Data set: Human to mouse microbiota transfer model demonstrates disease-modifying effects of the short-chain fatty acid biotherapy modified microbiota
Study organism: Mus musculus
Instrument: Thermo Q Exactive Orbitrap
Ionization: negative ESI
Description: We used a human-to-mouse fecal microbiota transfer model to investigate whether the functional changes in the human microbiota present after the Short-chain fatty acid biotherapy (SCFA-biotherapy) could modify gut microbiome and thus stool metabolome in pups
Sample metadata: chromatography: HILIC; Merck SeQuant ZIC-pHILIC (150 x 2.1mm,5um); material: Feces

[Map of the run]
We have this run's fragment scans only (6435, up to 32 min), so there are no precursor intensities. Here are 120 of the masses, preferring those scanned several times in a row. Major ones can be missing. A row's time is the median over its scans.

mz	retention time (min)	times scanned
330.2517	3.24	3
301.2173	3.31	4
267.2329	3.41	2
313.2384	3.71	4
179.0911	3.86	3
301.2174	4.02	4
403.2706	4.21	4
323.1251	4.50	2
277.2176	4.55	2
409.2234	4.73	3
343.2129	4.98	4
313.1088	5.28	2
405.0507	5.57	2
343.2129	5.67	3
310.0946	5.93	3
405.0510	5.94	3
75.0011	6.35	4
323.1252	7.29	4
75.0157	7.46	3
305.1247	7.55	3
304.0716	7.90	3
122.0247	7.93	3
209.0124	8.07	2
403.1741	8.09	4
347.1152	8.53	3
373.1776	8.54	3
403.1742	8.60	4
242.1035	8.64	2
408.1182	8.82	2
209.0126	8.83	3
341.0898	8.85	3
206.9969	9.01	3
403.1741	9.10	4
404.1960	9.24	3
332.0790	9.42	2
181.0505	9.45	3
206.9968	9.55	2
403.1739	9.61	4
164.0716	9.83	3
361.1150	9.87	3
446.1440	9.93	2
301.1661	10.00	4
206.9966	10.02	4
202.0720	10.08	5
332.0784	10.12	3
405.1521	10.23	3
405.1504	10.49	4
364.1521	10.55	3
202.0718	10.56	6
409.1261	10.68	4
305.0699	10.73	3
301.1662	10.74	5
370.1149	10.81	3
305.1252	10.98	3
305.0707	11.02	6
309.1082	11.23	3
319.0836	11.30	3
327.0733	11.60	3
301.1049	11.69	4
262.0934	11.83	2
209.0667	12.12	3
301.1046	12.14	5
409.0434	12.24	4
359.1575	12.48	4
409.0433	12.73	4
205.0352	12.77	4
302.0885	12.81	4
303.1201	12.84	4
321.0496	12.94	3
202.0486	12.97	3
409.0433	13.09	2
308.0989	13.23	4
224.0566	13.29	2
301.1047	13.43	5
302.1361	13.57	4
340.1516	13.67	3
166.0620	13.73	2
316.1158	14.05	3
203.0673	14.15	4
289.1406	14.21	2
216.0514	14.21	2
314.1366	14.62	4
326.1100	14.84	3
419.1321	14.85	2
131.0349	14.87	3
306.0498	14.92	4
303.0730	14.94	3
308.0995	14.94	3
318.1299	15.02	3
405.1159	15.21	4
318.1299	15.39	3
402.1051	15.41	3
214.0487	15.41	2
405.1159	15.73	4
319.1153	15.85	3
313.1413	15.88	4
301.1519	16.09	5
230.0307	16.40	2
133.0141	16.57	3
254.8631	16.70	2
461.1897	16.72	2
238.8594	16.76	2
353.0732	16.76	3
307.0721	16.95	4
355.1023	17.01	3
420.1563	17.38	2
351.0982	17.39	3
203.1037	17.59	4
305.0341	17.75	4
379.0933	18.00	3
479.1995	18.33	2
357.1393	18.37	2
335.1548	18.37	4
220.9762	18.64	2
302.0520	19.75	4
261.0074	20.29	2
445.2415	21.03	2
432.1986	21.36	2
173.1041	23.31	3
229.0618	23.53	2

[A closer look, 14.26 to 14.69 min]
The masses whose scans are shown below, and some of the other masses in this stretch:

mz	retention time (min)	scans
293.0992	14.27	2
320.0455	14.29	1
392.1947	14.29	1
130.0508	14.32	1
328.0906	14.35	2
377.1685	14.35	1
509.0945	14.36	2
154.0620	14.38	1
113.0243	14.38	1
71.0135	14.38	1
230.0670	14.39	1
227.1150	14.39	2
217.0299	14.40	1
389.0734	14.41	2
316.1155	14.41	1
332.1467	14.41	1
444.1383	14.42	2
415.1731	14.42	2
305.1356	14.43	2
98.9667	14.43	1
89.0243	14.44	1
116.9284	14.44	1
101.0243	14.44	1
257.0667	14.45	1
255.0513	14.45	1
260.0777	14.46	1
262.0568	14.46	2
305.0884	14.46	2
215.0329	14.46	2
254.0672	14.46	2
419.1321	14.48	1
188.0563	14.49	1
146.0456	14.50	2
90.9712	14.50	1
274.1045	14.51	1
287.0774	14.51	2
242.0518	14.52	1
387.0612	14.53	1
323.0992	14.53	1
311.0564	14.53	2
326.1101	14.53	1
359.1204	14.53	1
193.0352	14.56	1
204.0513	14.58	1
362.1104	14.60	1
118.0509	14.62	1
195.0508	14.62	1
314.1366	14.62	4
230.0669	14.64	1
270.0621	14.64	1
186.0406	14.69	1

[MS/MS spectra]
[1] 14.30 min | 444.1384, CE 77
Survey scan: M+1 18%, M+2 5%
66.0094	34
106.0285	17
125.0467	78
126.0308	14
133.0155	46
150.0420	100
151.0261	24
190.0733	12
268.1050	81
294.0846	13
Precursor loses C6H8O6 to 268.1050.

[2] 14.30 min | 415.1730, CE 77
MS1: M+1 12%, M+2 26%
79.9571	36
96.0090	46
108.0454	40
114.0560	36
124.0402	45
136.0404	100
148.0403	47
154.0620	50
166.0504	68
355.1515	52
Candidate ion formulas, none certain: C19H23N6O5- 0.43; C19H31N2O4S2- 0.33. Precursor loses C2H4O2 to 355.1515. Low-mass fragments fit 154.0620 C6H8N3O2-, 124.0402 C6H6NO2-, 114.0560 C5H8NO2-, 108.0454 C6H6NO-, 96.0090 C4H2NO2-.

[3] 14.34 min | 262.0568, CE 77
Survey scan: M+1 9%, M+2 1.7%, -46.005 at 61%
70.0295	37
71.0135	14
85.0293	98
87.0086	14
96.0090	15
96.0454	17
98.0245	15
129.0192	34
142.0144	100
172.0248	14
Ion formula C9H12NO8-; adduct and structure open. Confidence 0.95.
Peak assignments:
- m/z 172.0248 C6H6NO5- (C3H6O3 lost)
- m/z 142.0144 C5H4NO4- (C4H8O4 lost)
- m/z 129.0192 C5H5O4- (C4H7NO4 lost)
- m/z 98.0245 C4H4NO2- (C5H8O6 lost)
- m/z 96.0454 C5H6NO- (C4H6O7 lost)
- m/z 96.0090 C4H2NO2- (C5H10O6 lost)
- m/z 87.0086 C3H3O3- (C6H9NO5 lost)
- m/z 85.0293 C4H5O2- (C5H7NO6 lost)
- m/z 71.0135 C3H3O2- (C6H9NO6 lost)
- m/z 70.0295 C3H4NO- (C6H8O7 lost)

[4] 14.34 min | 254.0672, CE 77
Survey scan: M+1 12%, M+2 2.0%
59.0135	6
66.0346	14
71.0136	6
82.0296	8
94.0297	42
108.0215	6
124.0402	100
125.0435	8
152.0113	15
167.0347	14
Ion formula probably C11H12NO6-. Confidence 0.79.
Peak assignments:
- m/z 167.0347 C8H7O4- (C3H5NO2 lost)
- m/z 152.0113 C7H4O4-•
- m/z 124.0402 C6H6NO2- (C5H6O4 lost)
- m/z 94.0297 C5H4NO- (C6H8O5 lost)
- m/z 82.0296 C4H4NO- (C7H8O5 lost)
- m/z 71.0136 C3H3O2- (C8H9NO4 lost)
- m/z 66.0346 C4H4N- (C7H8O6 lost)
- m/z 59.0135 C2H3O2- (C9H9NO4 lost)

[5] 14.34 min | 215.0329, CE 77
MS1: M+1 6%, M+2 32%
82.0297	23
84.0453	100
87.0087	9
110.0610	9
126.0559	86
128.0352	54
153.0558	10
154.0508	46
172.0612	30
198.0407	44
Low-mass fragments fit 128.0352 C5H6NO3-, 126.0559 C6H8NO2-, 110.0610 C6H8NO-, 87.0087 C3H3O3-, 84.0453 C4H6NO-, 82.0297 C4H4NO-.

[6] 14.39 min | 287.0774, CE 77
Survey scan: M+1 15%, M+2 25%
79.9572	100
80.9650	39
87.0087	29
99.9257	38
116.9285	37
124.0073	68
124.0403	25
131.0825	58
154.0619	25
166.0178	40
Low-mass fragments fit 154.0619 C6H8N3O2-, 131.0825 C5H11N2O2-, 124.0403 C6H6NO2-, 87.0087 C3H3O3-.

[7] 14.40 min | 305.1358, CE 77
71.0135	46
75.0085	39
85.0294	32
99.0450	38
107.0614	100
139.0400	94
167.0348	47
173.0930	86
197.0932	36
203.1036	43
Precursor loses C5H8O4 to 173.0930. Low-mass fragments fit 173.0930 C7H13N2O3-, 139.0400 C7H7O3-, 107.0614 C6H7N2-, 99.0450 C5H7O2-, 85.0294 C4H5O2-, 75.0085 C2H3O3-, 71.0135 C3H3O2-. The spectrum may be mixed.

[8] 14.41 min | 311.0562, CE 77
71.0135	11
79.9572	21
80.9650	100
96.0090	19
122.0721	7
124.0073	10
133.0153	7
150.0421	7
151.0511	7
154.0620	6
Candidate ion formulas, none certain: C10H11N6O4S- 0.41. Low-mass fragments fit 154.0620 C6H8N3O2-, 122.0721 C6H8N3-, 96.0090 C4H2NO2-, 71.0135 C3H3O2-. The spectrum may be mixed.

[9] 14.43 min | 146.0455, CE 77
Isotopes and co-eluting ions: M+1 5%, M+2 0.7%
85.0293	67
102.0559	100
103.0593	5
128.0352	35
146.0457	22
Ion formula C5H8NO4-; adduct and structure open. Confidence 0.91.
Peak assignments:
- m/z 146.0457 C5H8NO4- (precursor)
- m/z 128.0352 C5H6NO3- (H2O lost)
- m/z 102.0559 C4H8NO2- (CO2 lost)
- m/z 85.0293 C4H5O2- (CH3NO2 lost)

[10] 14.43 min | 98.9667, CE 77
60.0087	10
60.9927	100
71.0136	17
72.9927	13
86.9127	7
Unassigned.

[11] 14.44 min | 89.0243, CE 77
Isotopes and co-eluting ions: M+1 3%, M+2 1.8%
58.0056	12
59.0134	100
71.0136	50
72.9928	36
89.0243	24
Ion formula C3H5O3-; adduct and structure open. Confidence 1.00. Class: Organooxygen compounds.
Peak assignments:
- m/z 89.0243 C3H5O3- (precursor)
- m/z 72.9928 C2HO3- (CH4 lost)
- m/z 71.0136 C3H3O2- (H2O lost)
- m/z 59.0134 C2H3O2- (CH2O lost)

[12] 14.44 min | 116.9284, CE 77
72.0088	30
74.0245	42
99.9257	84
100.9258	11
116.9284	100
Not annotated.

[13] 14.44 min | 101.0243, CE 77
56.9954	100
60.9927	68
Ion formula C4H5O3-; adduct and structure open. Much of the strong signal is not assigned to this ion. The spectrum may be mixed.

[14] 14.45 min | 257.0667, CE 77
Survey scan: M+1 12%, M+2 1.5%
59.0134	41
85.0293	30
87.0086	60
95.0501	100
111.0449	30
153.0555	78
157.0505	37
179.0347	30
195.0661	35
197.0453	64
Ion formula C11H13O7-; adduct and structure open. Confidence 1.00.
Peak assignments:
- m/z 197.0453 C9H9O5- (C2H4O2 lost)
- m/z 195.0661 C10H11O4- (CH2O3 lost)
- m/z 179.0347 C9H7O4- (C2H6O3 lost)
- m/z 157.0505 C7H9O4- (C4H4O3 lost)
- m/z 153.0555 C8H9O3- (C3H4O4 lost)
- m/z 111.0449 C6H7O2- (C5H6O5 lost)
- m/z 95.0501 C6H7O- (C5H6O6 lost)
- m/z 87.0086 C3H3O3- (C8H10O4 lost)
- m/z 85.0293 C4H5O2- (C7H8O5 lost)
- m/z 59.0134 C2H3O2- (C9H10O5 lost)

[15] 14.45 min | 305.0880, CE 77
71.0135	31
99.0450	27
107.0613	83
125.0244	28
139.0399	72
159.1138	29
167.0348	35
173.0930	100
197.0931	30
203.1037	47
Ion formula probably C12H17O9-. This ion alone may not settle the call. Much of the strong signal is not assigned to this ion. The spectrum may be mixed.

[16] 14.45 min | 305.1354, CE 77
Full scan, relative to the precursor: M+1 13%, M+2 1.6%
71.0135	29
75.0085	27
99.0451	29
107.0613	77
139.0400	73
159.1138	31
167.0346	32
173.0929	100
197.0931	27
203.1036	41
Precursor loses C5H8O4 to 173.0929. Low-mass fragments fit 173.0929 C7H13N2O3-, 159.1138 C7H15N2O2-, 139.0400 C7H7O3-, 107.0613 C6H7N2-, 99.0451 C5H7O2-, 75.0085 C2H3O3-, 71.0135 C3H3O2-.

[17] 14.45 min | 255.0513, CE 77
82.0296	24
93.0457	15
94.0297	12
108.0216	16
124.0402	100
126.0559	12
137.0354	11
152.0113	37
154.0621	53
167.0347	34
Low-mass fragments fit 124.0402 C6H6NO2-, 94.0297 C5H4NO-, 93.0457 C5H5N2-, 82.0296 C4H4NO-. The spectrum may be mixed.

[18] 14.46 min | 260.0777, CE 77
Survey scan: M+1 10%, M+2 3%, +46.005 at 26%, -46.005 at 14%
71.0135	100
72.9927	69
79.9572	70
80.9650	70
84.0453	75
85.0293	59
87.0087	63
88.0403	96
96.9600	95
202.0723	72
Ion formula probably C10H14NO7-. Confidence 0.60.
Peak assignments:
- m/z 202.0723 C8H12NO5- (C2H2O2 lost)
- m/z 88.0403 C3H6NO2- (C7H8O5 lost)
- m/z 87.0087 C3H3O3- (C7H11NO4 lost)
- m/z 85.0293 C4H5O2- (C6H9NO5 lost)
- m/z 84.0453 C4H6NO- (C6H8O6 lost)
- m/z 72.9927 C2HO3- (C8H13NO4 lost)
- m/z 71.0135 C3H3O2- (C7H11NO5 lost)

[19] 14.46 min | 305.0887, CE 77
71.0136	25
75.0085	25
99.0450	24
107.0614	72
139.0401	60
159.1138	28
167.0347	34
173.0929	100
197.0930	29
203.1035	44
Ion formula probably C12H17O9-. This ion alone may not settle the call. Much of the strong signal is not assigned to this ion. The spectrum may be mixed.

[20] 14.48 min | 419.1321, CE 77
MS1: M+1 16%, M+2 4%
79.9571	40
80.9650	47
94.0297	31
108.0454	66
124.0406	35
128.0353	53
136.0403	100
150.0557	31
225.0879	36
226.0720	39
Candidate ion formulas, none certain: C17H27N2O6S2- 0.13. Low-mass fragments fit 128.0353 C5H6NO3-, 124.0406 C6H6NO2-, 108.0454 C6H6NO-, 94.0297 C5H4NO-.

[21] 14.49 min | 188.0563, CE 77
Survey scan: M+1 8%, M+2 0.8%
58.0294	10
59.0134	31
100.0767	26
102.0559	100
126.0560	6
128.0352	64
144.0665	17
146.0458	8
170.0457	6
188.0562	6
[M-H]-, C7H11NO5, C(CC(=O)O)C(NC(C)=O)C(=O)O, N-acetyl-dl-glutamic acid [level 2].
Peak assignments:
- m/z 188.0562 C7H10NO5- (precursor)
- m/z 170.0457 C7H8NO4- (H2O lost)
- m/z 146.0458 C5H8NO4- (C2H2O lost)
- m/z 144.0665 C6H10NO3- (CO2 lost)
- m/z 128.0352 C5H6NO3- from *CC(NC(C)=O)C(=O)O
- m/z 126.0560 C6H8NO2- (CH2O3 lost)
- m/z 102.0559 C4H8NO2- (C3H2O3 lost)
- m/z 100.0767 C5H10NO- (C2O4 lost)
- m/z 59.0134 C2H3O2- acetate or sugar cross-ring ion
- m/z 58.0294 C2H4NO- (C5H6O4 lost)

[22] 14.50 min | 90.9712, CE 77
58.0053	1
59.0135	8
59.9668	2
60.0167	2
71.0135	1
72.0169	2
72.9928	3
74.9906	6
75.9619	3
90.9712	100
No confident match or formula.

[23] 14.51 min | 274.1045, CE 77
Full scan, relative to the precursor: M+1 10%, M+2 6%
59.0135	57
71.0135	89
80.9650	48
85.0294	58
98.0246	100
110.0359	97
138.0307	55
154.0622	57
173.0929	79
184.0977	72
Ion C10H16N3O6-; neutral C10H17N3O6, RDBE 4; structure open.
Peak assignments:
- m/z 184.0977 C9H14NO3- (CH2N2O3 lost)
- m/z 173.0929 C7H13N2O3- (C3H3NO3 lost)
- m/z 154.0622 C6H8N3O2- (C4H8O4 lost)
- m/z 138.0307 C5H4N3O2- (C5H12O4 lost)
- m/z 110.0359 C4H4N3O- (C6H12O5 lost)
- m/z 98.0246 C4H4NO2- (C6H12N2O4 lost)
- m/z 85.0294 C4H5O2- (C6H11N3O4 lost)
- m/z 71.0135 C3H3O2-
- m/z 59.0135 C2H3O2-

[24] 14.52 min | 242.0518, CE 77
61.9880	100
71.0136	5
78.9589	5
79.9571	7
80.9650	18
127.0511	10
Candidate ion formulas, none certain: C7H16NO4S2- 0.37; C6H12NO9- 0.27. Precursor loses C6H12O6 to 61.9880.

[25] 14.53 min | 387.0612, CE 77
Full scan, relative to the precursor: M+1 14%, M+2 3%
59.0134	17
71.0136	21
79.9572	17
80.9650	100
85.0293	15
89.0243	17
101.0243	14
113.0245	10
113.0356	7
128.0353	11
Ion C12H19O12S-, likely [M-H]- of C12H20O12S; structure open. Confidence 0.86.
Peak assignments:
- m/z 113.0245 C5H5O3-
- m/z 101.0243 C4H5O3-
- m/z 89.0243 C3H5O3-
- m/z 85.0293 C4H5O2-
- m/z 80.9650 HO3S-
- m/z 71.0136 C3H3O2-
- m/z 59.0134 C2H3O2-

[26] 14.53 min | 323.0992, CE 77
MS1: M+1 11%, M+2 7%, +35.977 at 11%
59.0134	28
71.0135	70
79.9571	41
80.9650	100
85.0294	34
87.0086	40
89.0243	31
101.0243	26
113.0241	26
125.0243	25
Ion formula probably C12H19O10-. Confidence 0.77.
Peak assignments:
- m/z 125.0243 C6H5O3- (C6H14O7 lost)
- m/z 113.0241 C5H5O3-
- m/z 101.0243 C4H5O3-
- m/z 89.0243 C3H5O3-
- m/z 87.0086 C3H3O3-
- m/z 85.0294 C4H5O2-
- m/z 71.0135 C3H3O2-
- m/z 59.0134 C2H3O2-

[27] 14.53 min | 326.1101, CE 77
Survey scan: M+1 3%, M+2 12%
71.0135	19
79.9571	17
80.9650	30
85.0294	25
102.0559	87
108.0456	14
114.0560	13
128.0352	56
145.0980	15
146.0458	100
Candidate ion formulas, none certain: C12H16N5O6- 0.70; C12H24NO5S2- 0.25. If right, neutral C12H17N5O6, [M-H]-. Under C12H16N5O6-: fragment formulas: 146.0458 C5H8NO4-, 145.0980 C6H13N2O2-, 128.0352 C5H6NO3-, 114.0560 C5H8NO2-, 108.0456 C6H6NO-, 102.0559 C4H8NO2-, 85.0294 C4H5O2-, 71.0135 C3H3O2-. Precursor loses C6H12O6 to 146.0458.

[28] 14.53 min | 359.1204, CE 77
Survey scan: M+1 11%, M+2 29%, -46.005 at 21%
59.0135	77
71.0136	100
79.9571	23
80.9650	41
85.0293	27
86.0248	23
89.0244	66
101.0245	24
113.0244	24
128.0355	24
Candidate ion formulas, none certain: C13H19N4O8- 0.58. Under C13H19N4O8-: fragments: 128.0355 C5H6NO3-, 113.0244 C5H5O3-, 101.0245 C4H5O3-, 89.0244 C3H5O3-, 86.0248 C3H4NO2-, 85.0293 C4H5O2-, 71.0136 C3H3O2-, 59.0135 C2H3O2-.

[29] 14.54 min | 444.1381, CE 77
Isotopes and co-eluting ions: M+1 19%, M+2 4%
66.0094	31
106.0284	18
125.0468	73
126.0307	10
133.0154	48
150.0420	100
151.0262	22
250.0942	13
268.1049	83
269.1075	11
Precursor loses C6H8O6 to 268.1049.

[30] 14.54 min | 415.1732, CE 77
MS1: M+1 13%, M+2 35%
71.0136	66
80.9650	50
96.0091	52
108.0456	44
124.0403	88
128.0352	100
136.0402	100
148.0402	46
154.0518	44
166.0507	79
Candidate ion formulas, none certain: C19H31N2O4S2- 0.28. Low-mass fragments fit 128.0352 C5H6NO3-, 124.0403 C6H6NO2-, 108.0456 C6H6NO-, 96.0091 C4H2NO2-, 71.0136 C3H3O2-.

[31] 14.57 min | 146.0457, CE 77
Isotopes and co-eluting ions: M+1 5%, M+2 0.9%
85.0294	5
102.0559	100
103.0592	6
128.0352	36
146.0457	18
Ion formula C5H8NO4-; adduct and structure open. Confidence 1.00. Class: Carboxylic acids and derivatives.
Peak assignments:
- m/z 146.0457 C5H8NO4- (precursor)
- m/z 128.0352 C5H6NO3- (H2O lost)
- m/z 102.0559 C4H8NO2- (CO2 lost)
- m/z 85.0294 C4H5O2- (CH3NO2 lost)

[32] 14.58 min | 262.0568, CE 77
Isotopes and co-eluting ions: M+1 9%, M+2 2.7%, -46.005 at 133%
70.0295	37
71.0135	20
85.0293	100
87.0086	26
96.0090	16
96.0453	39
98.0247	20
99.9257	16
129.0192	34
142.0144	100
Ion formula C9H12NO8-; adduct and structure open. Confidence 0.95.
Peak assignments:
- m/z 142.0144 C5H4NO4- (C4H8O4 lost)
- m/z 129.0192 C5H5O4- (C4H7NO4 lost)
- m/z 98.0247 C4H4NO2- (C5H8O6 lost)
- m/z 96.0453 C5H6NO- (C4H6O7 lost)
- m/z 96.0090 C4H2NO2- (C5H10O6 lost)
- m/z 87.0086 C3H3O3- (C6H9NO5 lost)
- m/z 85.0293 C4H5O2- (C5H7NO6 lost)
- m/z 71.0135 C3H3O2- (C6H9NO6 lost)
- m/z 70.0295 C3H4NO- (C6H8O7 lost)

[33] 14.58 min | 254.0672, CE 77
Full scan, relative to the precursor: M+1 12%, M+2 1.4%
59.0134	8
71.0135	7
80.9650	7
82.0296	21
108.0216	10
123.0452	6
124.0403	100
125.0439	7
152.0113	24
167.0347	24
Ion formula probably C11H12NO6-. Confidence 0.79.
Peak assignments:
- m/z 167.0347 C8H7O4- (C3H5NO2 lost)
- m/z 152.0113 C7H4O4-•
- m/z 124.0403 C6H6NO2- (C5H6O4 lost)
- m/z 123.0452 C7H7O2- (C4H5NO4 lost)
- m/z 108.0216 C6H4O2-•
- m/z 82.0296 C4H4NO- (C7H8O5 lost)
- m/z 71.0135 C3H3O2- (C8H9NO4 lost)
- m/z 59.0134 C2H3O2- (C9H9NO4 lost)

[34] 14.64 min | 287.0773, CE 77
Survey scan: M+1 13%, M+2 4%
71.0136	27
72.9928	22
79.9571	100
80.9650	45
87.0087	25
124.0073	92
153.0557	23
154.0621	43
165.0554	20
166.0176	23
Low-mass fragments fit 154.0621 C6H8N3O2-, 153.0557 C8H9O3-, 87.0087 C3H3O3-, 72.9928 C2HO3-, 71.0136 C3H3O2-.

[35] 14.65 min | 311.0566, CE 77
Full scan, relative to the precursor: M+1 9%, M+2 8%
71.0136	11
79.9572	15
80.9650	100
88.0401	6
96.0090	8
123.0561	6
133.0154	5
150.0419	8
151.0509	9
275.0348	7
Candidate ion formulas, none certain: C10H11N6O4S- 0.71. If right, neutral C10H12N6O4S, [M-H]-. Under C10H11N6O4S-: fragments: 275.0348 C10H7N6O2S-, 151.0509 C7H7N2O2-, 150.0419 C5H4N5O-, 123.0561 C6H7N2O-, 96.0090 C4H2NO2-, 88.0401 C3H6NO2-, 80.9650 HO3S-, 71.0136 C3H3O2-.

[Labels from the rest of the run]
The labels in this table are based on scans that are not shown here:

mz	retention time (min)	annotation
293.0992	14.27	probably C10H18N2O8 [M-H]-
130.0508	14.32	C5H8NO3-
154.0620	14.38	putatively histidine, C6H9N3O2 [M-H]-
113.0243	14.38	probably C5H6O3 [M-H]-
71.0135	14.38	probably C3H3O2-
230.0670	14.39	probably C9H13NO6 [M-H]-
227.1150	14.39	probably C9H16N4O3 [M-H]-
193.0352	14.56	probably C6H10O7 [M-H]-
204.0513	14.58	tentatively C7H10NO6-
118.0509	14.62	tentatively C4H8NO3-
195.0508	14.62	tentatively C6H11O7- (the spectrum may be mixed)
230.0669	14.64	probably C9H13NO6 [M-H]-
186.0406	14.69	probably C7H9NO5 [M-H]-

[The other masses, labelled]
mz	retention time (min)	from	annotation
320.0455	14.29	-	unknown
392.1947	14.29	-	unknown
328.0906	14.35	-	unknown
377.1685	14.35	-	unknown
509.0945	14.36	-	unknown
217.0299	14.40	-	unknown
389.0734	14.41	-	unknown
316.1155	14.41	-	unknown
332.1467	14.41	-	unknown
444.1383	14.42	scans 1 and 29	unknown
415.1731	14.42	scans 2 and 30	unknown
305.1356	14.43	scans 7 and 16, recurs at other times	unknown (perhaps background, or a peak's tail)
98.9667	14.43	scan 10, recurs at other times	unknown (perhaps background, or a peak's tail)
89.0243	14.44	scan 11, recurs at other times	C3H5O3- (perhaps background, or a peak's tail)
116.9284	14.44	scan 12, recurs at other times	unknown (perhaps background, or a peak's tail)
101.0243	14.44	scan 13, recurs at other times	probably C4H5O3- (the spectrum may be mixed) (perhaps background, or a peak's tail)
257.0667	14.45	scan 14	C11H13O7-
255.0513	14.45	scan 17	unknown
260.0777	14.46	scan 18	tentatively C10H14NO7-
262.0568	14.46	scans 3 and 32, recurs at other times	C9H12NO8- (perhaps background, or a peak's tail)
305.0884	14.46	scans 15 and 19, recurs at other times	tentatively C12H17O9- (the spectrum may be mixed) (perhaps background, or a peak's tail)
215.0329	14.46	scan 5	unknown
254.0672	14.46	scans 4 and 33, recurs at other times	tentatively C11H12NO6- (perhaps background, or a peak's tail)
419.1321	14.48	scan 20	unknown
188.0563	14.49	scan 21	putatively N-acetyl-dl-glutamic acid, C7H11NO5 [M-H]-
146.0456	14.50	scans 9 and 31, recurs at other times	C5H8NO4- (perhaps background, or a peak's tail)
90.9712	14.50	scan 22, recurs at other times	unknown (perhaps background, or a peak's tail)
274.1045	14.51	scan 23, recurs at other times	C10H16N3O6- (perhaps background, or a peak's tail)
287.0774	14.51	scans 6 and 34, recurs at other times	unknown (perhaps background, or a peak's tail)
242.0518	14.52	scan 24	unknown
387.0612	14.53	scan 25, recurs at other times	probably C12H20O12S [M-H]- (perhaps background, or a peak's tail)
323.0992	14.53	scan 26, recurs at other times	tentatively C12H19O10- (perhaps background, or a peak's tail)
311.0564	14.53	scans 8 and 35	unknown
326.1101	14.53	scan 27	unknown
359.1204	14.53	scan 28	unknown
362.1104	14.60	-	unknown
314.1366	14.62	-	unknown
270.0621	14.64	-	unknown